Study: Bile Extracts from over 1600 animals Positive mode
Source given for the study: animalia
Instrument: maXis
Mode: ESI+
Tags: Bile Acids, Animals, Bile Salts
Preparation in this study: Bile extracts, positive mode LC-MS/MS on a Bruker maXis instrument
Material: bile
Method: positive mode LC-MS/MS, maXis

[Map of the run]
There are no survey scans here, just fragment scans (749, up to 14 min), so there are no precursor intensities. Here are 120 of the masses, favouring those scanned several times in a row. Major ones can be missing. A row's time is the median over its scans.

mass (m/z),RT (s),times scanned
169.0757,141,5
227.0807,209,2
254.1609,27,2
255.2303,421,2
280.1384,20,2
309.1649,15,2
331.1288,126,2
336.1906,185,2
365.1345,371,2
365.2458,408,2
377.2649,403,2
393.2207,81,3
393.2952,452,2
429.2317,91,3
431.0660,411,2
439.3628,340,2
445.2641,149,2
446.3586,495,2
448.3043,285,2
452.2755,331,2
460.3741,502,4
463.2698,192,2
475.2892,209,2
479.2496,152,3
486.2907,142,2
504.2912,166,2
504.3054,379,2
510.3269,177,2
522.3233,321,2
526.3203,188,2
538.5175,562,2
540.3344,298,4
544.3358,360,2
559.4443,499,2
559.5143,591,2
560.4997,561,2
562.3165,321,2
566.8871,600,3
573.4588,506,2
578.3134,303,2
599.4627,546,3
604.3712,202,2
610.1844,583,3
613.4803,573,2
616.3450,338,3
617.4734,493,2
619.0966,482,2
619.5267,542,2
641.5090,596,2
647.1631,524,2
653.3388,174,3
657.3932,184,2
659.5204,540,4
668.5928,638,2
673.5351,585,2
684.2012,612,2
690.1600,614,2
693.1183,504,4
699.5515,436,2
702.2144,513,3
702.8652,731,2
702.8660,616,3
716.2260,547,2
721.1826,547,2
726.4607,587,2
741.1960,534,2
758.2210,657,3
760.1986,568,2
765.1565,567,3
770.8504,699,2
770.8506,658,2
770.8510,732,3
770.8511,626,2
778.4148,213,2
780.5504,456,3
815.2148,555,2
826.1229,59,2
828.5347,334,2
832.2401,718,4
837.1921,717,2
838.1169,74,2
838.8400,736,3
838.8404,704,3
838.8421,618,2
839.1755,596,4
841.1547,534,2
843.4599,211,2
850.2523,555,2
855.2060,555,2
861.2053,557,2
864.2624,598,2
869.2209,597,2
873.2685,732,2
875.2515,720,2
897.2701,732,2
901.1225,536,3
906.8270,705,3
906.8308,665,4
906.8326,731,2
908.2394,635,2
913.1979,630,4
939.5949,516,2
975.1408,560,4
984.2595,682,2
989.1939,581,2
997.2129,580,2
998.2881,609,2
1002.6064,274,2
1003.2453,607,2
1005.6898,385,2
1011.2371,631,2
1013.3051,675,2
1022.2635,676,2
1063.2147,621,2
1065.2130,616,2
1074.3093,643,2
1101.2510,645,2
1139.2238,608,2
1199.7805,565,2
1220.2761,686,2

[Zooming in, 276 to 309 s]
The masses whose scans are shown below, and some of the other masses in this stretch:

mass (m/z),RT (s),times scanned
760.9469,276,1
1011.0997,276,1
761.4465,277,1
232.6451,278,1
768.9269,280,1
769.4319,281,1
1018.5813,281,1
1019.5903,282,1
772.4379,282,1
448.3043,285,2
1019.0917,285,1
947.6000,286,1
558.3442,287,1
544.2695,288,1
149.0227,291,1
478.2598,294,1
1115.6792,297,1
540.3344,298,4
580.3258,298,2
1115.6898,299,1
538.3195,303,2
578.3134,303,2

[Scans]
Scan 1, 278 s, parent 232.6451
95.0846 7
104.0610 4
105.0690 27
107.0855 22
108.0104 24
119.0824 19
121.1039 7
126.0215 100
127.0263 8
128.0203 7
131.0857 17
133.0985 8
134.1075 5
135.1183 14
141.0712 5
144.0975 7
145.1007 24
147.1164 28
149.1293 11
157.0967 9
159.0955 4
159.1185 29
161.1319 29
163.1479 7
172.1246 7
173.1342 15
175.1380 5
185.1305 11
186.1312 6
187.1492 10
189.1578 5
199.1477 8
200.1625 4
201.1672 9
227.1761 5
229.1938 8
Formula: undetermined. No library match.

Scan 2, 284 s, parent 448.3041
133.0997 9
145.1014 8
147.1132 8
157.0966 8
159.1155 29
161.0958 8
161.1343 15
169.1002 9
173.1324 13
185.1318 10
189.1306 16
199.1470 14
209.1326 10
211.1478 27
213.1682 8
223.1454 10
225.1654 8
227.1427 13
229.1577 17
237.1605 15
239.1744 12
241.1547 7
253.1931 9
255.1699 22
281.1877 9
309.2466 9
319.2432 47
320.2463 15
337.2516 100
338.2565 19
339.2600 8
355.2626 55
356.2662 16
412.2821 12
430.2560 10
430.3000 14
Composition C26H42NO5+; not identified further. Likely class: Steroids and steroid derivatives.
Peak formulas, by exact mass: m/z 133.0997 C10H13+; m/z 145.1014 C11H13+; m/z 159.1155 C12H15+; m/z 161.0958 C11H13O+; m/z 169.1002 C13H13+; m/z 173.1324 C13H17+; m/z 185.1318 C14H17+; m/z 199.1470 C15H19+; m/z 209.1326 C16H17+; m/z 211.1478 C16H19+; m/z 223.1454 C17H19+; m/z 225.1654 C17H21+; m/z 227.1427 C16H19O+; m/z 229.1577 C16H21O+; m/z 237.1605 C18H21+; m/z 253.1931 C19H25+; m/z 319.2432 C24H31+; m/z 337.2516 C24H33O+; m/z 355.2626 C24H35O2+; m/z 412.2821 C26H38NO3+

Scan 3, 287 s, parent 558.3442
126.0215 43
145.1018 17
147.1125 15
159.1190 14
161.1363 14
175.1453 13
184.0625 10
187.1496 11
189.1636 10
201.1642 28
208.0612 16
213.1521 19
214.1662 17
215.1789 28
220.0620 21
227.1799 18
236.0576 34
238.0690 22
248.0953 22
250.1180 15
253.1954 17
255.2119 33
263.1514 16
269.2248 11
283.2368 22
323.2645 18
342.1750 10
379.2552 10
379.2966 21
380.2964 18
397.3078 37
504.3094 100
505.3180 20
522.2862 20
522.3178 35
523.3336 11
Likely formula C29H51NO7S ([M+H]+, ion C29H52NO7S+). Likely class: Steroids and steroid derivatives.
Peak formulas, by exact mass: m/z 126.0215 C2H8NO3S+; m/z 145.1018 C11H13+; m/z 159.1190 C9H19S+; m/z 161.1363 C9H21S+; m/z 184.0625 C5H14NO4S+; m/z 187.1496 C11H23S+; m/z 189.1636 C14H21+; m/z 201.1642 C15H21+; m/z 215.1789 C16H23+; m/z 236.0576 C8H14NO5S+; m/z 248.0953 C10H18NO4S+; m/z 269.2248 C20H29+; m/z 342.1750 C17H28NO4S+; m/z 379.2966 C27H39O+; m/z 504.3094 C29H46NO4S+; m/z 505.3180 C26H49O7S+; m/z 522.3178 C29H48NO5S+
Candidates for C29H51NO7S [M+H]+, with the chance of each: CC(CCC(O)C(C)C(=O)NCCS(=O)(=O)O)C1CCC2C3C(O)CC4CC(O)CCC4(C)C3CCC12C (in silico): 0.07; CC(CCC(O)C(C)C1CCC2C3CCC4CC(O)CCC4(C)C3CC(O)C12C)C(=O)NCCS(=O)(=O)O (in silico): 0.03; not listed: 0.90

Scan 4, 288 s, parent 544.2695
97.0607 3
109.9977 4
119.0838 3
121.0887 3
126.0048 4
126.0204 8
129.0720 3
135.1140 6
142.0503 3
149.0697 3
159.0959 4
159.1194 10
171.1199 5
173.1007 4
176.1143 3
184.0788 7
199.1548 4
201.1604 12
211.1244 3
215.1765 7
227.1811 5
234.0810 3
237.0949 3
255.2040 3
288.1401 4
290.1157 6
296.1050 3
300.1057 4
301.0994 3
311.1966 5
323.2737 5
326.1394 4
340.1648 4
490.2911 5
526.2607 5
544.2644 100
Precursor loses H2O to 526.2607. Tentative formulas, best first: C28H43NNaO6S+ 0.43. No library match.

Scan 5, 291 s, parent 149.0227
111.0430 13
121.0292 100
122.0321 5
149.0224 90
Composition C8H5O3+; not identified further.
Peak formulas, by exact mass: m/z 121.0292 C7H5O2+; m/z 149.0224 precursor

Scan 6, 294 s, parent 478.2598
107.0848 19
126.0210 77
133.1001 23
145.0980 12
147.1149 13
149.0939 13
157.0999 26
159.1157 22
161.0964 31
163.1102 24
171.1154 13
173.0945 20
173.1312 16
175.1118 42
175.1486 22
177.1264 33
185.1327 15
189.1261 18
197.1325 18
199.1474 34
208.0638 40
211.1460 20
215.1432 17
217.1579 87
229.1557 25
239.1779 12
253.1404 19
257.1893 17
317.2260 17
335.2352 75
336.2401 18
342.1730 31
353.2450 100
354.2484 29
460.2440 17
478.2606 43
Likely formula C26H39NO5S ([M+H]+, ion C26H40NO5S+). Likely class: Steroids and steroid derivatives.
Peak formulas, by exact mass: m/z 107.0848 C8H11+; m/z 126.0210 C2H8NO3S+; m/z 133.1001 C10H13+; m/z 147.1149 C11H15+; m/z 149.0939 C10H13O+; m/z 157.0999 C12H13+; m/z 159.1157 C12H15+; m/z 161.0964 C11H13O+; m/z 163.1102 C11H15O+; m/z 171.1154 C13H15+; m/z 173.0945 C12H13O+; m/z 173.1312 C13H17+; m/z 175.1118 C12H15O+; m/z 175.1486 C13H19+; m/z 177.1264 C12H17O+; m/z 185.1327 C14H17+; m/z 189.1261 C13H17O+; m/z 197.1325 C15H17+; m/z 199.1474 C15H19+; m/z 208.0638 C7H14NO4S+; m/z 211.1460 C16H19+; m/z 215.1432 C15H19O+; m/z 217.1579 C15H21O+; m/z 229.1557 C16H21O+; m/z 239.1779 C18H23+; m/z 253.1404 C14H21O4+; m/z 257.1893 C18H25O+; m/z 335.2352 C24H31O+; m/z 342.1730 C17H28NO4S+; m/z 353.2450 C24H33O2+; m/z 478.2606 precursor
Candidates, with the chance of each: CC(CCC(=O)NCCS(=O)(=O)O)C1CCC2C3C=CC4=CC(=O)CCC4(C)C3CCC12C as [M+H]+ (in silico): 0.17; CC(CCC(=O)NCCS(=O)(=O)O)C1CCC2C3C(O)CC4=CC(=O)CCC4(C)C3CCC12C as [M+H-H2O]+: 0.06; not listed: 0.77

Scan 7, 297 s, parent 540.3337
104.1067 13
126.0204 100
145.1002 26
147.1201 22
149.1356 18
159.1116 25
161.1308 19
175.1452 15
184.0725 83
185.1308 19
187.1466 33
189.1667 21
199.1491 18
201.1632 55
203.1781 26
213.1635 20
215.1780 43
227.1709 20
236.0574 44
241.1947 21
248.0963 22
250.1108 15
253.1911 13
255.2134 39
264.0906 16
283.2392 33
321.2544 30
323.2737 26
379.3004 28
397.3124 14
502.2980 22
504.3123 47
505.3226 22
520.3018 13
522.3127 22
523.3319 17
Formula only (level 4): ion C29H50NO6S+; adduct uncertain.
Peak formulas, by exact mass: m/z 104.1067 C5H14NO+; m/z 126.0204 C2H8NO3S+; m/z 145.1002 C11H13+; m/z 147.1201 C8H19S+; m/z 161.1308 C12H17+; m/z 185.1308 C14H17+; m/z 187.1466 C14H19+; m/z 189.1667 C11H25S+; m/z 201.1632 C15H21+; m/z 203.1781 C15H23+; m/z 213.1635 C16H21+; m/z 215.1780 C16H23+; m/z 236.0574 C8H14NO5S+; m/z 241.1947 C18H25+; m/z 248.0963 C10H18NO4S+; m/z 250.1108 C10H20NO4S+; m/z 255.2134 C16H31S+; m/z 264.0906 C10H18NO5S+; m/z 283.2392 C21H31+; m/z 504.3123 C29H46NO4S+

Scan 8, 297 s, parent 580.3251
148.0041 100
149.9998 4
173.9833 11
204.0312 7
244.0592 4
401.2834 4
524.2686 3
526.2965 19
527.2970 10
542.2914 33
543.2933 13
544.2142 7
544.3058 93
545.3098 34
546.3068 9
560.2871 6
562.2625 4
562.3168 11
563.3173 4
Likely formula C29H51NO7S ([M+Na]+, ion C29H51NNaO7S+). This scan alone may not settle the call.
Peak formulas, by exact mass: m/z 562.3168 C29H49NNaO6S+

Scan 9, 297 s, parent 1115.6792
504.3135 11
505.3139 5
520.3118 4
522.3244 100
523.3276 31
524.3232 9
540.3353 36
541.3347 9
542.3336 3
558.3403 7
Composition C58H103N2O14S2+; not identified further. Much of the strong signal is not assigned to this ion.

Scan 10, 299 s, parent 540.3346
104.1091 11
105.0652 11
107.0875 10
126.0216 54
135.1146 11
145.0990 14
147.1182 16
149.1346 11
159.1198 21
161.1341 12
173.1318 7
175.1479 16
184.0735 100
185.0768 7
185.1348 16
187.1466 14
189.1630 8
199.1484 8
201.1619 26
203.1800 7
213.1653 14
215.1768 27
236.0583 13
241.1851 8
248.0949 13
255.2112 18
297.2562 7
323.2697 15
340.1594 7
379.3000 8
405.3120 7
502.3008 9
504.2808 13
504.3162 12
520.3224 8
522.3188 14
Precursor loses 2 H2O to 504.3162. Tentative formulas, best first: C29H50NO6S+ 0.46. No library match. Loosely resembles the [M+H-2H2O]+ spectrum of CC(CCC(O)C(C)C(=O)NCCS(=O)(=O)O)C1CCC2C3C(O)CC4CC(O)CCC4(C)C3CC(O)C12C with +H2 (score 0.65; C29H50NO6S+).

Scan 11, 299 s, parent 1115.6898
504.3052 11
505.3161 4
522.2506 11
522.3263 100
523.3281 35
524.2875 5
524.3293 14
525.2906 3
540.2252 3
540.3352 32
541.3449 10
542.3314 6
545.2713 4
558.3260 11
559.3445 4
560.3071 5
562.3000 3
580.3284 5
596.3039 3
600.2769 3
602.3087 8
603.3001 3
Tentative composition C58H103N2O14S2+. This ion alone may not settle the call. Much of the strong signal is not assigned to this ion.

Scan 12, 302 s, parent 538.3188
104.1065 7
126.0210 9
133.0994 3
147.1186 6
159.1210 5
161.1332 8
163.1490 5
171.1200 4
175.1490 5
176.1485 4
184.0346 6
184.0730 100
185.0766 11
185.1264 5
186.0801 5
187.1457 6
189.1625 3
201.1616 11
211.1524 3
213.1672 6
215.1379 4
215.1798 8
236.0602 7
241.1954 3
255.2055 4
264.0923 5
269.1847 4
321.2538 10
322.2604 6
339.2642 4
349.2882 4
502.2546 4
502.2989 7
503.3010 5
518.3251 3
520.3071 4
By mass alone: 163.1490 C12H19+, 104.1065 C5H14NO+. Formula: undetermined. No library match.

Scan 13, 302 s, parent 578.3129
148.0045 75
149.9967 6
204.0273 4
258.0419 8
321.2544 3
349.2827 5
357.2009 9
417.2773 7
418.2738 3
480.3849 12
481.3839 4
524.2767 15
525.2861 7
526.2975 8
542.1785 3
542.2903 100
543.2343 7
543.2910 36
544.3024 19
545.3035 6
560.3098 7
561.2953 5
Likely formula C29H49NO7S ([M+Na]+, ion C29H49NNaO7S+). Likely class: Steroids and steroid derivatives.
Peak formulas, by exact mass: m/z 149.9967 C5H5NNaOS+; m/z 357.2009 C20H30NaO4+

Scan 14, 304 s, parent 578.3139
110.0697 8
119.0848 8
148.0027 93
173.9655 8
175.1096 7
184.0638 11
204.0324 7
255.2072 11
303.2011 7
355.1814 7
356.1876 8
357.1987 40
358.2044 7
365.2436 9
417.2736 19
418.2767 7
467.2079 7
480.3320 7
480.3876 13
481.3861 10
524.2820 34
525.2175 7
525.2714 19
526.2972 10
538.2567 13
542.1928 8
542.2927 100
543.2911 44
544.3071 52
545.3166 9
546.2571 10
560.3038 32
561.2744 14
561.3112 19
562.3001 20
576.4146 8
Likely formula C29H49NO7S ([M+Na]+, ion C29H49NNaO7S+). Likely class: Steroids and steroid derivatives. This scan alone may not settle the call.
Peak formulas, by exact mass: m/z 119.0848 C9H11+; m/z 184.0638 C5H14NO4S+; m/z 204.0324 C7H10NO4S+; m/z 357.1987 C20H30NaO4+; m/z 560.3038 C29H47NNaO6S+

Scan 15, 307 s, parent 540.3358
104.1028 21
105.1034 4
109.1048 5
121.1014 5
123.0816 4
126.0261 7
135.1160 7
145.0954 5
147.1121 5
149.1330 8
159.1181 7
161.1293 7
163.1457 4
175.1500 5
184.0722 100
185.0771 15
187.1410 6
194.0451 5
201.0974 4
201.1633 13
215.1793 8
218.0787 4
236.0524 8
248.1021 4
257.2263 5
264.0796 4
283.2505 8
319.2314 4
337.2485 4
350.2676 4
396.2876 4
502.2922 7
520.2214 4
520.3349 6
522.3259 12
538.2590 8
Precursor loses H2O to 522.3259. By mass alone: 149.1330 C11H17+, 121.1014 C9H13+. Formula: undetermined. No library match.

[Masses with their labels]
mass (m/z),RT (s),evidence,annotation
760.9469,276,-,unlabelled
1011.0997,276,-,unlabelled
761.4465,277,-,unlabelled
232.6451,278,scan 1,unlabelled
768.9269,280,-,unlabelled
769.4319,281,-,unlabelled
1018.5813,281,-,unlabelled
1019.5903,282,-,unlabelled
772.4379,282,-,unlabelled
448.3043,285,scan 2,C26H42NO5+
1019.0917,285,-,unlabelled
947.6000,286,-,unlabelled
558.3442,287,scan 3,probably C29H51NO7S [M+H]+
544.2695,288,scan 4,unlabelled
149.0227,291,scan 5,C8H5O3+
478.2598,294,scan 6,probably C26H39NO5S [M+H]+
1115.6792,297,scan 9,probably C58H103N2O14S2+ (the spectrum may be mixed)
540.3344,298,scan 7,C29H50NO6S+
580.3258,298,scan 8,probably C29H51NO7S [M+Na]+
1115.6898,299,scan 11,tentatively C58H103N2O14S2+ (the spectrum may be mixed)
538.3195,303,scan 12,unlabelled
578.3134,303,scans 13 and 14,probably C29H49NO7S [M+Na]+